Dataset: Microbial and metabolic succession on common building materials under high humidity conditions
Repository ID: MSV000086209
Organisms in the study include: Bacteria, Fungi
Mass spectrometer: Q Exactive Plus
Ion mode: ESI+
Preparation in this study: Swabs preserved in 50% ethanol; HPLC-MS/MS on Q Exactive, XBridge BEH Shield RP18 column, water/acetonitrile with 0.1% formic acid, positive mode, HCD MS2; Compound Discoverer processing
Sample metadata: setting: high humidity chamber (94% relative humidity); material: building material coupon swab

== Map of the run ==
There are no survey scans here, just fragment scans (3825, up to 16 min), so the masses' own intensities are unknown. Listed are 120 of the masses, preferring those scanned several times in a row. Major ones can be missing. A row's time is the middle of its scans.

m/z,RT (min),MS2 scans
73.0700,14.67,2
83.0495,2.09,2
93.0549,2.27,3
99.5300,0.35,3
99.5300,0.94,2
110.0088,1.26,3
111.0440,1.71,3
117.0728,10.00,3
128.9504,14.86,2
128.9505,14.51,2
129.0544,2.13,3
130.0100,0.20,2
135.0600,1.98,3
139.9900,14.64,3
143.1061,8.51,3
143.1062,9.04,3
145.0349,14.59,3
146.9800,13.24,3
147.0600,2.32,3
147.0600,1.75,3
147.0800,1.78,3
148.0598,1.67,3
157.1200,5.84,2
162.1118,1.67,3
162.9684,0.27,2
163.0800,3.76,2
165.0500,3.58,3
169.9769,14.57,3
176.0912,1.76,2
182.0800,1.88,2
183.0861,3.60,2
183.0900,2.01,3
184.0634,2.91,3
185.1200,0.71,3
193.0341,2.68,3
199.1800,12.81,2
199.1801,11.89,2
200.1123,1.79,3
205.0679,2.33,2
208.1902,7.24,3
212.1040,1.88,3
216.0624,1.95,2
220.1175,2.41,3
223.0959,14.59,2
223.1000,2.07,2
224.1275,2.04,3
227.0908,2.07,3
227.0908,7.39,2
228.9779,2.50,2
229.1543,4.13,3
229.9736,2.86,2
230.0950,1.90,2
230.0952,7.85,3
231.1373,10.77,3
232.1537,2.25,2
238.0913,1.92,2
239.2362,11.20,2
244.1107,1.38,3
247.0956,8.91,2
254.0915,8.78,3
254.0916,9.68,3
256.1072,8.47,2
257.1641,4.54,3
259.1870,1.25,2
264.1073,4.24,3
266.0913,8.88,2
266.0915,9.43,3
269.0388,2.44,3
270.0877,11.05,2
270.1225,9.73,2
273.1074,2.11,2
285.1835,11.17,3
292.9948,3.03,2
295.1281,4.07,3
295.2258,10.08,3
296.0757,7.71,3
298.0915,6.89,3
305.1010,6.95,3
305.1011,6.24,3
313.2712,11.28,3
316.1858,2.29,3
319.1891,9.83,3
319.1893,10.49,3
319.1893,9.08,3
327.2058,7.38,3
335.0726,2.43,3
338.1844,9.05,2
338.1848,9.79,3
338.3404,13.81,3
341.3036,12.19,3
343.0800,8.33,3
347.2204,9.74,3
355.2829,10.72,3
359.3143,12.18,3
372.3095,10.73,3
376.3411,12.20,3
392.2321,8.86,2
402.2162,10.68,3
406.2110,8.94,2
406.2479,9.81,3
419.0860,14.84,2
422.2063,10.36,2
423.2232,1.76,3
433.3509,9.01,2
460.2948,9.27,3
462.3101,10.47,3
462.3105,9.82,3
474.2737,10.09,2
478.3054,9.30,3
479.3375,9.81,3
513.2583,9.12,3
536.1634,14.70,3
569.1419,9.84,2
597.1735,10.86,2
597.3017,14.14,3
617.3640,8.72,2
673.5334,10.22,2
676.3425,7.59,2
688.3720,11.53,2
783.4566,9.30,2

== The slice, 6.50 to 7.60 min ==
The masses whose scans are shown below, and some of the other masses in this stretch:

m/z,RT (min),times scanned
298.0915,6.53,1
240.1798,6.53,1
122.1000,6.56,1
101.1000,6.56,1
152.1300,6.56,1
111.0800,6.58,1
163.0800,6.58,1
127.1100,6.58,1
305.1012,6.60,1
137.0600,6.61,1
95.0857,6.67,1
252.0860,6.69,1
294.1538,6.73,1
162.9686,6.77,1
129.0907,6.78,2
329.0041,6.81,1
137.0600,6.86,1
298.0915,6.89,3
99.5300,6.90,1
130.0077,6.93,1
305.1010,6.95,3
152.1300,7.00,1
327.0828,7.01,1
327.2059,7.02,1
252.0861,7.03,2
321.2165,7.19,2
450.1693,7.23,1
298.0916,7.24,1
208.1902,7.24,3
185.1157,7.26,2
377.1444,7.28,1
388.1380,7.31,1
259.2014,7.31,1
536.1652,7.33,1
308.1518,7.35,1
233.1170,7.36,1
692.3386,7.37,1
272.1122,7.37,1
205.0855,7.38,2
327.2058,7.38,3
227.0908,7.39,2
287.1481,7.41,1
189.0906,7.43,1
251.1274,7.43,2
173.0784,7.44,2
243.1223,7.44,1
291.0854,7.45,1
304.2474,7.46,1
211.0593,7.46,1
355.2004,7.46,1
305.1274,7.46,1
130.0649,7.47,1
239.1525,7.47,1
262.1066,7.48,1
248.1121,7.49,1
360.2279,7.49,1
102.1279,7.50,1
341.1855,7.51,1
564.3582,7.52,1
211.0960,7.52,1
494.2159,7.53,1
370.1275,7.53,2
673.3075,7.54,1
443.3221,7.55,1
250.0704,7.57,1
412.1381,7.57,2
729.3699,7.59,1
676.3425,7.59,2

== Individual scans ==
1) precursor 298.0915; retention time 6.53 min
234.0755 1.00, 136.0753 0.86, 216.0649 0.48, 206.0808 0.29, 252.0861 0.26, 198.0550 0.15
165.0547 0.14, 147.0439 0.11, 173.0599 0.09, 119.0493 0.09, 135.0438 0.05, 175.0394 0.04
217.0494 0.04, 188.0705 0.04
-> C13H16NO7+; most likely C13H15NO7 as [M+H]+. No structure assigned. (p = 1.00). Likely class: Carboxylic acids and derivatives.
Possible structures for C13H15NO7 [M+H]+ (probability): O=C(O)CC(O)C(=O)NC(Cc1ccc(O)cc1)C(=O)O (21%); O=C(CC(O)C(=O)O)NC(Cc1ccc(O)cc1)C(=O)O (in silico) (9%); something else (70%)
Assigned peaks: 252.0861 C12H14NO5+ (loss of CH2O2); 234.0755 C12H12NO4+ (loss of CH2O2 + H2O); 216.0649 C12H10NO3+; 206.0808 C11H12NO3+ (loss of C2H4O4); 198.0550 C12H8NO2+; 175.0394 C10H7O3+; 173.0599 C11H9O2+; 165.0547 C9H9O3+; 147.0439 C9H7O2+; 136.0753 C8H10NO+; 135.0438 C8H7O2+; 119.0493 C8H7O+

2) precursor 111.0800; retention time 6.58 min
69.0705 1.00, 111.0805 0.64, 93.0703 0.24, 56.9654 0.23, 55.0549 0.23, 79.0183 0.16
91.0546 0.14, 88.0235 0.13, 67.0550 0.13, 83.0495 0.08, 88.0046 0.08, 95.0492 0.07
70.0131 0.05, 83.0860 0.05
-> Composition C7H11O+; not identified further. (p = 0.99).
Assigned peaks: 111.0805 C7H11O+ precursor; 95.0492 C6H7O+ (loss of CH4); 93.0703 C7H9+ (loss of H2O); 83.0860 C6H11+ (loss of CO); 83.0495 C5H7O+ (loss of C2H4); 69.0705 C5H9+ (loss of C2H2O); 67.0550 C5H7+ (loss of C2H4O); 55.0549 C4H7+ (loss of C3H4O)

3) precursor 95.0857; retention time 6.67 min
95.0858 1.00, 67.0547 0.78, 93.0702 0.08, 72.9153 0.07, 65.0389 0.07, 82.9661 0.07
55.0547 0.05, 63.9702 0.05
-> Composition C7H11+; not identified further. (p = 1.00).
Possible structures for C7H12O [M+H-H2O]+ (probability): 2E,4Z-Heptadien-1-ol, CCC=CC=CCO (13%); something else (87%)
Assigned peaks: 95.0858 C7H11+ precursor; 67.0547 C5H7+ (loss of C2H4); 65.0389 C5H5+ (loss of C2H6); 55.0547 C4H7+ (loss of C3H4)

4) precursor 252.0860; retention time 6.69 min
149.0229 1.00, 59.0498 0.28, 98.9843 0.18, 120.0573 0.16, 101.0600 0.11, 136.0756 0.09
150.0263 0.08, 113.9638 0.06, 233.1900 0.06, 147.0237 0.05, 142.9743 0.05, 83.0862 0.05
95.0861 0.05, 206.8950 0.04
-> Tentative composition C12H14NO5+. (p = 0.82).
Assigned peaks: 149.0229 C8H5O3+; 136.0756 C8H10NO+; 120.0573 C8H8O+•; 101.0600 C5H9O2+; 95.0861 C7H11+; 83.0862 C6H11+; 59.0498 C3H7O+

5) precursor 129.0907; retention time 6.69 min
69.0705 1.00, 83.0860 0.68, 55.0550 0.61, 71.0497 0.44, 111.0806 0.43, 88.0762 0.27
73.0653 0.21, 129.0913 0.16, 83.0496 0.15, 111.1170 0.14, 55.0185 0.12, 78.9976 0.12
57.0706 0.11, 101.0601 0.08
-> C7H13O2+; most likely C7H12O2 as [M+H]+. No structure assigned. (p = 0.92).
Assigned peaks: 129.0913 C7H13O2+ precursor; 111.0806 C7H11O+ (loss of H2O); 101.0601 C5H9O2+ (loss of C2H4); 83.0860 C6H11+ (loss of CH2O2); 83.0496 C5H7O+ (loss of C2H6O); 73.0653 C4H9O+ (loss of C3H4O); 71.0497 C4H7O+ (loss of C3H6O); 69.0705 C5H9+ (loss of C2H4O2); 57.0706 C4H9+ (loss of C3H4O2); 55.0550 C4H7+ (loss of C3H6O2); 55.0185 C3H3O+ (loss of C4H10O)

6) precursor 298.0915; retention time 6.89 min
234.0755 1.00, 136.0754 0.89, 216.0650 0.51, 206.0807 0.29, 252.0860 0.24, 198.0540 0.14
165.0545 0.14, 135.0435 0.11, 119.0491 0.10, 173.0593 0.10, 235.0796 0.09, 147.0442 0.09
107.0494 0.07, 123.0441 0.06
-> C13H16NO7+; most likely C13H15NO7 as [M+H]+. No structure assigned. (p = 0.99). Likely class: Carboxylic acids and derivatives.
Possible structures for C13H15NO7 [M+H]+ (probability): O=C(O)CC(O)C(=O)NC(Cc1ccc(O)cc1)C(=O)O (21%); O=C(CC(O)C(=O)O)NC(Cc1ccc(O)cc1)C(=O)O (in silico) (9%); something else (70%)
Assigned peaks: 252.0860 C12H14NO5+ (loss of CH2O2); 234.0755 C12H12NO4+ (loss of CH2O2 + H2O); 216.0650 C12H10NO3+; 206.0807 C11H12NO3+ (loss of C2H4O4); 198.0540 C12H8NO2+; 173.0593 C11H9O2+; 165.0545 C9H9O3+; 147.0442 C9H7O2+; 136.0754 C8H10NO+; 135.0435 C8H7O2+; 123.0441 C7H7O2+; 119.0491 C8H7O+; 107.0494 C7H7O+

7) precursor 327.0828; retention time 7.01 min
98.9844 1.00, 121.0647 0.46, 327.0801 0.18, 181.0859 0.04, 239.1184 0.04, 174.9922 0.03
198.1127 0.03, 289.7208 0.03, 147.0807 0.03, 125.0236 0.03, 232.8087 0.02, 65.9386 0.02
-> C16H16NaO6+; most likely C16H16O6 as [M+Na]+. No structure assigned. Another ion of the same compound would help confirm this. (p = 0.80).
Assigned peaks: 327.0801 C16H16NaO6+ precursor; 121.0647 C8H9O+

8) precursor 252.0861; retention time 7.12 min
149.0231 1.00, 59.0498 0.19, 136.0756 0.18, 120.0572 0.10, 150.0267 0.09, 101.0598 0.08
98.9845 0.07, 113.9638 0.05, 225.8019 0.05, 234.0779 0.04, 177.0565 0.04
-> Tentative composition C12H14NO5+. (p = 0.82).
Assigned peaks: 149.0231 C8H5O3+; 136.0756 C8H10NO+; 101.0598 C5H9O2+; 59.0498 C3H7O+

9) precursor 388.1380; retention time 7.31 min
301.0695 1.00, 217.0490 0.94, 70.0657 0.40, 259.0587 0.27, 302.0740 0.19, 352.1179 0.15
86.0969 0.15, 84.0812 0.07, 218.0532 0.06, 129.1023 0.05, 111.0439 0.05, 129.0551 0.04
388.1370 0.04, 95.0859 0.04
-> C20H22NO7+; most likely C20H21NO7 as [M+H]+. No structure assigned. (p = 0.75).
Assigned peaks: 388.1370 C20H22NO7+ precursor; 352.1179 C20H18NO5+ (loss of 2 H2O); 301.0695 C16H13O6+ (loss of C4H9NO); 217.0490 C12H9O4+; 129.0551 C6H9O3+; 111.0439 C6H7O2+; 86.0969 C5H12N+; 84.0812 C5H10N+; 70.0657 C4H8N+

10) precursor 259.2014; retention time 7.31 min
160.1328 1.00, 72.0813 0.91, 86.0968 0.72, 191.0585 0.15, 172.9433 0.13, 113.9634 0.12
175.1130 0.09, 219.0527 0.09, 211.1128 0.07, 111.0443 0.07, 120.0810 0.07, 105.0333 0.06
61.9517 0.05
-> C13H27N2O3+; most likely C13H26N2O3 as [M+H]+. No structure assigned. (p = 0.96). Likely class: Carboxylic acids and derivatives.
Possible structures for C13H26N2O3 [M+H]+ (probability): CCOC(=O)C(NC(=O)C(N)C(C)C)C(C)CC (in silico) (13%); something else (87%)
Assigned peaks: 160.1328 C8H18NO2+ (loss of C5H9NO); 120.0810 C8H10N+; 111.0443 C6H7O2+; 105.0333 C7H5O+; 86.0968 C5H12N+; 72.0813 C4H10N+

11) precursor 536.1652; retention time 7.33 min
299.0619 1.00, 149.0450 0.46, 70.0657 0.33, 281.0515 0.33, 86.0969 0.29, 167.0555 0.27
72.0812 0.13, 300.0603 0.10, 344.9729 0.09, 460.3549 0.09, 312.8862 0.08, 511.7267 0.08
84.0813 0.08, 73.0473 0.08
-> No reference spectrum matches. Formula: undetermined. Fragments with one fitting formula: 86.0969 C5H12N+, 84.0813 C5H10N+, 72.0812 C4H10N+, 70.0657 C4H8N+. Possible markers: 86.0969 (leucine or isoleucine immonium), 70.0657 (proline immonium).

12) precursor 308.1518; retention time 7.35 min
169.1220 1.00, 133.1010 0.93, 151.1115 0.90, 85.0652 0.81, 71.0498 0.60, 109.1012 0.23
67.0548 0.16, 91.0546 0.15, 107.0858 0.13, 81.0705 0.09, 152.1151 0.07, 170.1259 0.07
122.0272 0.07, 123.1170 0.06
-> Composition C13H26NO5S+; not identified further. (p = 0.98). Likely class: Carboxylic acids and derivatives.
Assigned peaks: 169.1220 C10H17O2+; 151.1115 C10H15O+; 133.1010 C10H13+; 123.1170 C9H15+; 122.0272 C3H8NO2S+; 109.1012 C8H13+; 107.0858 C8H11+; 91.0546 C7H7+; 85.0652 C5H9O+; 81.0705 C6H9+; 71.0498 C4H7O+; 67.0548 C5H7+

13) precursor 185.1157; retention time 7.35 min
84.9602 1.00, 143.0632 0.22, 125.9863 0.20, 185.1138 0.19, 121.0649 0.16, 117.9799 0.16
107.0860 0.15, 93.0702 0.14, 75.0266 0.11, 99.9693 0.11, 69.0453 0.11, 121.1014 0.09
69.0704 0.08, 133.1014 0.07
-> Tentative composition C10H17O3+. This scan alone may not settle the call. Much of the strong signal is not assigned to this ion.

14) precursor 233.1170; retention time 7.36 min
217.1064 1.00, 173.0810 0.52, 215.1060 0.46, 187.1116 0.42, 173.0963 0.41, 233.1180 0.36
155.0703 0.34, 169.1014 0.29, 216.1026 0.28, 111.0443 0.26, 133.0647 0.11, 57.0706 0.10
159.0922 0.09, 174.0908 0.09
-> Composition C14H17O3+; not identified further. (p = 0.94).
Assigned peaks: 233.1180 C14H17O3+ precursor; 215.1060 C14H15O2+ (loss of H2O); 187.1116 C13H15O+ (loss of CH2O2); 173.0963 C12H13O+ (loss of C2H4O2); 169.1014 C13H13+ (loss of CH2O2 + H2O); 155.0703 C8H11O3+ (loss of C6H6); 133.0647 C9H9O+; 111.0443 C6H7O2+; 57.0706 C4H9+

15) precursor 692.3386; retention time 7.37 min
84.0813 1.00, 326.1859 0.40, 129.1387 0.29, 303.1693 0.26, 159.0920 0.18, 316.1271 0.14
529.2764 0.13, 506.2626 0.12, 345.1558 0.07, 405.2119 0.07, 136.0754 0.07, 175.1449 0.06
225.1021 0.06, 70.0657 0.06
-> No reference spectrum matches. Formula: undetermined. Fragments with one fitting formula: 159.0920 C10H11N2+, 129.1387 C7H17N2+, 84.0813 C5H10N+, 70.0657 C4H8N+. Possible markers: 159.0920 (tryptophan immonium), 84.0813 (lysine or pipecolate immonium).

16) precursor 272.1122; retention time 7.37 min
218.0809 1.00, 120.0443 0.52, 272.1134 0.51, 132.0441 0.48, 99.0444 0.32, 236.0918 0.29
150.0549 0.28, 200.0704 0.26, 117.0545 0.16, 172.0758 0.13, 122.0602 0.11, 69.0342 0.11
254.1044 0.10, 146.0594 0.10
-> [M+H]+ of C12H17NO6; best candidate, uncertain: O=C(O)c1ccccc1NCC(O)C(O)C(O)CO. (p = 0.69). Likely class: Benzene and substituted derivatives.
Possible structures for C12H17NO6 [M+H]+ (probability): O=C(O)c1ccccc1NCC(O)C(O)C(O)CO (69%); something else (31%)
Assigned peaks: 272.1134 C12H18NO6+ precursor; 236.0918 C12H14NO4+ (loss of 2 H2O); 218.0809 C12H12NO3+ (loss of 3 H2O); 200.0704 C12H10NO2+; 172.0758 C11H10NO+; 150.0549 C8H8NO2+; 146.0594 C9H8NO+; 132.0441 C8H6NO+; 122.0602 C7H8NO+; 120.0443 C7H6NO+; 117.0545 C5H9O3+; 99.0444 C5H7O2+; 69.0342 C4H5O+

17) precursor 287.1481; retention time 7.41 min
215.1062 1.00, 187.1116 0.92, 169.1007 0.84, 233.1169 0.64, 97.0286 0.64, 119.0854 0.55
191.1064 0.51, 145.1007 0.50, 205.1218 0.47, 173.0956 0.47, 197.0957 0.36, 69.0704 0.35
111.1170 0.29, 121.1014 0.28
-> C14H23O6+; most likely C14H22O6 as [M+H]+. No structure assigned. (p = 0.87).
Assigned peaks: 233.1169 C14H17O3+ (loss of 3 H2O); 215.1062 C14H15O2+; 205.1218 C13H17O2+; 197.0957 C14H13O+; 191.1064 C12H15O2+; 187.1116 C13H15O+; 173.0956 C12H13O+; 169.1007 C13H13+; 145.1007 C11H13+; 121.1014 C9H13+; 119.0854 C9H11+; 111.1170 C8H15+; 97.0286 C5H5O2+; 69.0704 C5H9+

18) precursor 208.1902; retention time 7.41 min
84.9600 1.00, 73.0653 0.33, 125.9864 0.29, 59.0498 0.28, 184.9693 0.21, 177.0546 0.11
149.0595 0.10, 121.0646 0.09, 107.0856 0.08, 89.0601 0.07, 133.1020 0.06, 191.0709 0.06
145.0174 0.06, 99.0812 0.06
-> Tentative composition C10H26NO3+. This scan alone may not settle the call. Much of the strong signal is not assigned to this ion.

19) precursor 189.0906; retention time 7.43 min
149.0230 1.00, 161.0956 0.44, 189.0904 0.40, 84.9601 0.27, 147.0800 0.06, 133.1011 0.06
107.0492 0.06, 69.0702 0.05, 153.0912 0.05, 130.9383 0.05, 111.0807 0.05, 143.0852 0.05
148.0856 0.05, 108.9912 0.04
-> Tentative composition C12H13O2+. Much of the strong signal is not assigned to this ion.

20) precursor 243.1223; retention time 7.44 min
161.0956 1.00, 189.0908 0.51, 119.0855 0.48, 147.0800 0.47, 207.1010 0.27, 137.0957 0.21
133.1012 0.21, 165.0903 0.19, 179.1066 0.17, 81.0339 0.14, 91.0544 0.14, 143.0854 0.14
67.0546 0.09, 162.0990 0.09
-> C12H19O5+; most likely C12H18O5 as [M+H]+. No structure assigned. (p = 0.85).
Assigned peaks: 207.1010 C12H15O3+ (loss of 2 H2O); 189.0908 C12H13O2+ (loss of 3 H2O); 179.1066 C11H15O2+ (loss of CH2O2 + H2O); 165.0903 C10H13O2+ (loss of C2H6O3); 161.0956 C11H13O+; 147.0800 C10H11O+; 143.0854 C11H11+; 137.0957 C9H13O+; 133.1012 C10H13+; 119.0855 C9H11+; 91.0544 C7H7+; 81.0339 C5H5O+; 67.0546 C5H7+

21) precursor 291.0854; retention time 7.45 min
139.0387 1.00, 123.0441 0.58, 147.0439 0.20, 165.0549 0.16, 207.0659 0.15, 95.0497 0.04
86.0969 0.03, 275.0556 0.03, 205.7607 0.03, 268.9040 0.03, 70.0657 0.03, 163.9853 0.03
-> [M+H]+ of epicatechin (C15H14O6); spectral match. Oc1cc(O)c2c(c1)OC(c1ccc(O)c(O)c1)C(O)C2 Alternative with the same formula: 3`,4,4`,5,7-Pentahydroxyflavan (Oc1cc(O)c2c(c1)OC(c1ccc(O)c(O)c1)CC2O).
Assigned peaks: 207.0659 C11H11O4+ (loss of C4H4O2); 165.0549 C9H9O3+; 147.0439 C9H7O2+; 139.0387 C7H7O3+; 123.0441 C7H7O2+; 95.0497 C6H7O+

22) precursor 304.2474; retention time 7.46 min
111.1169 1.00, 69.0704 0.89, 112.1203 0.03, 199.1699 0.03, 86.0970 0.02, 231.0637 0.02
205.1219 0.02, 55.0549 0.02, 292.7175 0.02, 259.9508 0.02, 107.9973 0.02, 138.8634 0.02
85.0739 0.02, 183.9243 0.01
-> [M+NH4]+ of C16H30O4, probably 2,2,4-Trimethyl-1,3-pentadienol diisobutyrate, CC(C)C(=O)OCC(C)(C)C(OC(=O)C(C)C)C(C)C. (p = 0.75). Likely class: Carboxylic acids and derivatives.
Possible structures for C16H30O4 [M+NH4]+ (probability): 2,2,4-Trimethyl-1,3-pentadienol diisobutyrate, CC(C)C(=O)OCC(C)(C)C(OC(=O)C(C)C)C(C)C (75%); something else (25%)
Assigned peaks: 111.1169 C8H15+; 69.0704 C5H9+

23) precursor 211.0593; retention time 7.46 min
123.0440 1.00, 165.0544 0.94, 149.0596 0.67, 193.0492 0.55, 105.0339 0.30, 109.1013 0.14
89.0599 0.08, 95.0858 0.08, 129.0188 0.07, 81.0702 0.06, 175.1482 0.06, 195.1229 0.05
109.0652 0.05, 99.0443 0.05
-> C10H11O5+; most likely C10H10O5 as [M+H]+. No structure assigned. (p = 0.94).
Assigned peaks: 193.0492 C10H9O4+ (loss of H2O); 165.0544 C9H9O3+ (loss of CH2O2); 149.0596 C9H9O2+ (loss of CH2O3); 129.0188 C5H5O4+ (loss of C5H6O); 123.0440 C7H7O2+ (loss of C3H4O3); 109.0652 C7H9O+; 105.0339 C7H5O+; 99.0443 C5H7O2+; 95.0858 C7H11+; 81.0702 C6H9+

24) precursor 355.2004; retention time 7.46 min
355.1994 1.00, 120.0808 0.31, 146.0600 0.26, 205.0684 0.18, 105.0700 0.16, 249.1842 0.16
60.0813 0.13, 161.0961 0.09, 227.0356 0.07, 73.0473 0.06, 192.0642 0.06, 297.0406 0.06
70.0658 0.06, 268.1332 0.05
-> C21H27N2O3+; most likely C21H27N2O3 as [M]+. No structure assigned. (p = 0.84). Likely class: Carboxylic acids and derivatives.
Possible structures for C21H27N2O3 [M]+ (probability): C[N+](C)(C)C(Cc1ccccc1)C(=O)NC(Cc1ccccc1)C(=O)O (in silico) (22%); something else (78%)
Assigned peaks: 355.1994 C21H27N2O3+ precursor; 268.1332 C17H18NO2+ (loss of C4H9NO); 161.0961 C11H13O+; 146.0600 C9H8NO+; 120.0808 C8H10N+; 105.0700 C8H9+; 70.0658 C4H8N+; 60.0813 C3H10N+

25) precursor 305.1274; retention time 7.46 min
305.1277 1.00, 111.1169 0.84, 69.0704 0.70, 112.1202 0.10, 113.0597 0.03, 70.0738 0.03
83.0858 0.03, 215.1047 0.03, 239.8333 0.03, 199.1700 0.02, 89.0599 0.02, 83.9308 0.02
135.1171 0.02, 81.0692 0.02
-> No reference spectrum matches. Formula: undetermined. Fragments with one fitting formula: 111.1169 C8H15+, 69.0704 C5H9+.

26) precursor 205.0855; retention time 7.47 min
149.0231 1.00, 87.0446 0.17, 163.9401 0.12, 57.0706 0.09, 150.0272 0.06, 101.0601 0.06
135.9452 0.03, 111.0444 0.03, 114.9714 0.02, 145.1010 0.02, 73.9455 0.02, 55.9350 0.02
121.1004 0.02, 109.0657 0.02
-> [M+H-H2O]+ of C12H14O4; best candidate, uncertain: Monobutyl phthalate, CCCCOC(=O)c1ccccc1C(=O)O. (p = 0.65).
Possible structures for C12H14O4 [M+H-H2O]+ (probability): Monobutyl phthalate, CCCCOC(=O)c1ccccc1C(=O)O (65%); something else (35%)
Assigned peaks: 149.0231 C8H5O3+ (loss of C4H8); 101.0601 C5H9O2+; 87.0446 C4H7O2+; 57.0706 C4H9+

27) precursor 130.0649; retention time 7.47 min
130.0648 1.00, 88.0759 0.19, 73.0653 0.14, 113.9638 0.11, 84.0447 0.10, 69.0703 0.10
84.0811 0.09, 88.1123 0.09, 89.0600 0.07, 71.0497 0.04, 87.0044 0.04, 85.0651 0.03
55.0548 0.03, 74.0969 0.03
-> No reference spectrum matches. Formula: undetermined. Fragments with one fitting formula: 73.0653 C4H9O+, 71.0497 C4H7O+, 69.0703 C5H9+, 55.0548 C4H7+.

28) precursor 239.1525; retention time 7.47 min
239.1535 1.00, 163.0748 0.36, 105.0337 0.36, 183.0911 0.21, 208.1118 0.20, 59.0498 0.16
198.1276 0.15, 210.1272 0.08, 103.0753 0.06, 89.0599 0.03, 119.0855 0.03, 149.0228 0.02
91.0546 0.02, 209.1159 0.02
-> Tentative composition C16H19N2+.

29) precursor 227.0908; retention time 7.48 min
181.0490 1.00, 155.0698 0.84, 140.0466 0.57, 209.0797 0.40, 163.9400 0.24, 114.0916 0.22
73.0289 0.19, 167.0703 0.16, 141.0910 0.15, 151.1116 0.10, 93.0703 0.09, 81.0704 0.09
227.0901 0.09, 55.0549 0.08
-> C11H15O5+; most likely C11H14O5 as [M+H]+. No structure assigned. (p = 0.95).
Possible structures for C11H14O5 [M+H]+ (probability): COc1cc(C(=O)CCO)cc(OC)c1O (19%); something else (81%)
Assigned peaks: 227.0901 C11H15O5+ precursor; 181.0490 C9H9O4+ (loss of C2H6O); 167.0703 C9H11O3+ (loss of C2H4O2); 155.0698 C8H11O3+ (loss of C3H4O2); 141.0910 C8H13O2+ (loss of C3H2O3); 140.0466 C7H8O3+•; 93.0703 C7H9+; 81.0704 C6H9+; 73.0289 C3H5O2+; 55.0549 C4H7+

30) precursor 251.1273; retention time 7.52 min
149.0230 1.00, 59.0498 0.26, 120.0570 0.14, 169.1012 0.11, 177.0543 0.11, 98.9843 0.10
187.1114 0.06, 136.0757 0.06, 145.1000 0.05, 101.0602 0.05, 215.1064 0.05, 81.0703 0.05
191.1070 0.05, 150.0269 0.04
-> C14H19O4+; most likely C14H18O4 as [M+H]+. No structure assigned. (p = 0.95). Likely class: Benzene and substituted derivatives.
Possible structures for C14H18O4 [M+H]+ (probability): Dipropyl phthalate, CCCOC(=O)c1ccccc1C(=O)OCCC (14%); 2-O-butyl 1-O-ethyl benzene-1,2-dicarboxylate, CCCCOC(=O)c1ccccc1C(=O)OCC (7%); Diisopropyl phthalate, CC(C)OC(=O)c1ccccc1C(=O)OC(C)C (4%); something else (75%)
Assigned peaks: 215.1064 C14H15O2+ (loss of 2 H2O); 191.1070 C12H15O2+ (loss of C2H4O2); 187.1114 C13H15O+ (loss of CH2O2 + H2O); 177.0543 C10H9O3+ (loss of C4H10O); 169.1012 C13H13+; 149.0230 C8H5O3+; 120.0570 C8H8O+•; 101.0602 C5H9O2+; 81.0703 C6H9+; 59.0498 C3H7O+

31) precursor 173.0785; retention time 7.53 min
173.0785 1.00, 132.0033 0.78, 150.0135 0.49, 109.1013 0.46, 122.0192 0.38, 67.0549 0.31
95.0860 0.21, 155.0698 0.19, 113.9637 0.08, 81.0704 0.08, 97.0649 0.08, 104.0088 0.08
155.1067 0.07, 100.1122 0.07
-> Tentative composition C6H14NaO4+. The call may need more than this one scan. Much of the strong signal is not assigned to this ion.

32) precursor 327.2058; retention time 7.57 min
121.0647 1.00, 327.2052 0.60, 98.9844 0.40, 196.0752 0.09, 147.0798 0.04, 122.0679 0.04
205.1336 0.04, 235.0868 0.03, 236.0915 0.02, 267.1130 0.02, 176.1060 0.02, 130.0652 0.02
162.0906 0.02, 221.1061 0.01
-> Tentative composition C20H27N2O2+. (p = 0.67).
Possible structures for C20H26N2O2 [M+H]+ (probability): COc1ccc(CC2CNC(Cc3ccc(OC)cc3)CN2)cc1 (in silico) (16%); something else (84%)
Assigned peaks: 327.2052 C20H27N2O2+ precursor; 196.0752 C13H10NO+; 147.0798 C10H11O+; 121.0647 C8H9O+

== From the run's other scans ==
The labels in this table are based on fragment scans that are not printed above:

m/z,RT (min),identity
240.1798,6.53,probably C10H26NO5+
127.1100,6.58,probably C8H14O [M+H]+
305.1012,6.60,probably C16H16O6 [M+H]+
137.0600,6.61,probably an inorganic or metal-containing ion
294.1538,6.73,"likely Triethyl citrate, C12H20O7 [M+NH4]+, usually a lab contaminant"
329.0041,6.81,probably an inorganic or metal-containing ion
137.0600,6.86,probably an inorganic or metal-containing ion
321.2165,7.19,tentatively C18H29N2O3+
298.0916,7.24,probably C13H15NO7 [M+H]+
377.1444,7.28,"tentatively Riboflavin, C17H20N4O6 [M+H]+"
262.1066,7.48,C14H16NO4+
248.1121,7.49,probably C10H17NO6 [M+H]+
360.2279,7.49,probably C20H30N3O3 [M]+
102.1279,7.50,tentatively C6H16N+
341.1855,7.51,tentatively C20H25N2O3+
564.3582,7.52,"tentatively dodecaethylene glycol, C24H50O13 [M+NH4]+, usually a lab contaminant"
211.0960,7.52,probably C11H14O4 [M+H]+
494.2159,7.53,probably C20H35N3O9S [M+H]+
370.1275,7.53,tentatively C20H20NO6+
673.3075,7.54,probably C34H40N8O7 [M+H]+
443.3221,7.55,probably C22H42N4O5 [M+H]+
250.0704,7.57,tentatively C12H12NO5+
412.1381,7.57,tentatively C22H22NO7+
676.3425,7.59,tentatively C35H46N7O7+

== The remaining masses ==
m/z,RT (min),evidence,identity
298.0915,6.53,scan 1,probably C13H15NO7 [M+H]+
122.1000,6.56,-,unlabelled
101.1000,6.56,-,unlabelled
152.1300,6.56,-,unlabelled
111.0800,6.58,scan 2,C7H11O+
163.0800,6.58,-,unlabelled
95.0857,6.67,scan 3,C7H11+
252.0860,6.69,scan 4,tentatively C12H14NO5+
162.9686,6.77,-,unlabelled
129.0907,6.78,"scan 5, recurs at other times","probably C7H12O2 [M+H]+ (perhaps background, or a peak's tail)"
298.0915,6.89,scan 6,probably C13H15NO7 [M+H]+
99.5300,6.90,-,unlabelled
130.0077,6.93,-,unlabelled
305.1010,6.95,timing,probably [M+H]+ of the molecule that gives 327.0828 (C16H16O6)
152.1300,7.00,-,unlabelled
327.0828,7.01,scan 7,probably C16H16O6 [M+Na]+
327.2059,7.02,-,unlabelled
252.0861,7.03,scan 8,tentatively C12H14NO5+
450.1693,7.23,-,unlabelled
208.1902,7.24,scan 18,tentatively C10H26NO3+ (the spectrum may be mixed)
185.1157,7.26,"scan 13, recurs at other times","tentatively C10H17O3+ (the spectrum may be mixed) (perhaps background, or a peak's tail)"
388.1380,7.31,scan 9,probably C20H21NO7 [M+H]+
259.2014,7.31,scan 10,probably C13H26N2O3 [M+H]+
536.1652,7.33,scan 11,unlabelled
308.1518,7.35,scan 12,C13H26NO5S+
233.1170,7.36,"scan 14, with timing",probably [M+H-H2O]+ of the molecule that gives 251.1274 (C14H18O4)
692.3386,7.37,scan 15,unlabelled
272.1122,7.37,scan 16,"tentatively O=C(O)c1ccccc1NCC(O)C(O)C(O)CO, C12H17NO6 [M+H]+"
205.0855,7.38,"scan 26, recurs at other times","tentatively Monobutyl phthalate, C12H14O4 [M+H-H2O]+, usually a lab contaminant (perhaps background, or a peak's tail)"
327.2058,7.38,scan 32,tentatively C20H27N2O2+
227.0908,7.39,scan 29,probably C11H14O5 [M+H]+
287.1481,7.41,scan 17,probably C14H22O6 [M+H]+
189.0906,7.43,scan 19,tentatively C12H13O2+ (the spectrum may be mixed)
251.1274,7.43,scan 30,probably C14H18O4 [M+H]+
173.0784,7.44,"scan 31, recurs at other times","tentatively C6H14NaO4+ (the spectrum may be mixed) (perhaps background, or a peak's tail)"
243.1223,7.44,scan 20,probably C12H18O5 [M+H]+
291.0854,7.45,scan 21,"putatively epicatechin or an isomer, C15H14O6 [M+H]+"
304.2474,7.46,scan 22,"likely 2,2,4-Trimethyl-1,3-pentadienol diisobutyrate, C16H30O4 [M+NH4]+, usually a lab contaminant"
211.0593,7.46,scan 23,probably C10H10O5 [M+H]+
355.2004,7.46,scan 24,probably C21H27N2O3 [M]+
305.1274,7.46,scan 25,unlabelled
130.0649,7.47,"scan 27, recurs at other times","unlabelled (perhaps background, or a peak's tail)"
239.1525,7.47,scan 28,tentatively C16H19N2+
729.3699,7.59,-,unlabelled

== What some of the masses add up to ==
- At 7.01 min, 2 masses probably come from one molecule, C16H16O6: 327.0828 [M+Na]+ and 305.1010 [M+H]+.
- At 7.43 min, 2 masses probably come from one molecule, C14H18O4: 251.1274 [M+H]+ and 233.1170 [M+H-H2O]+.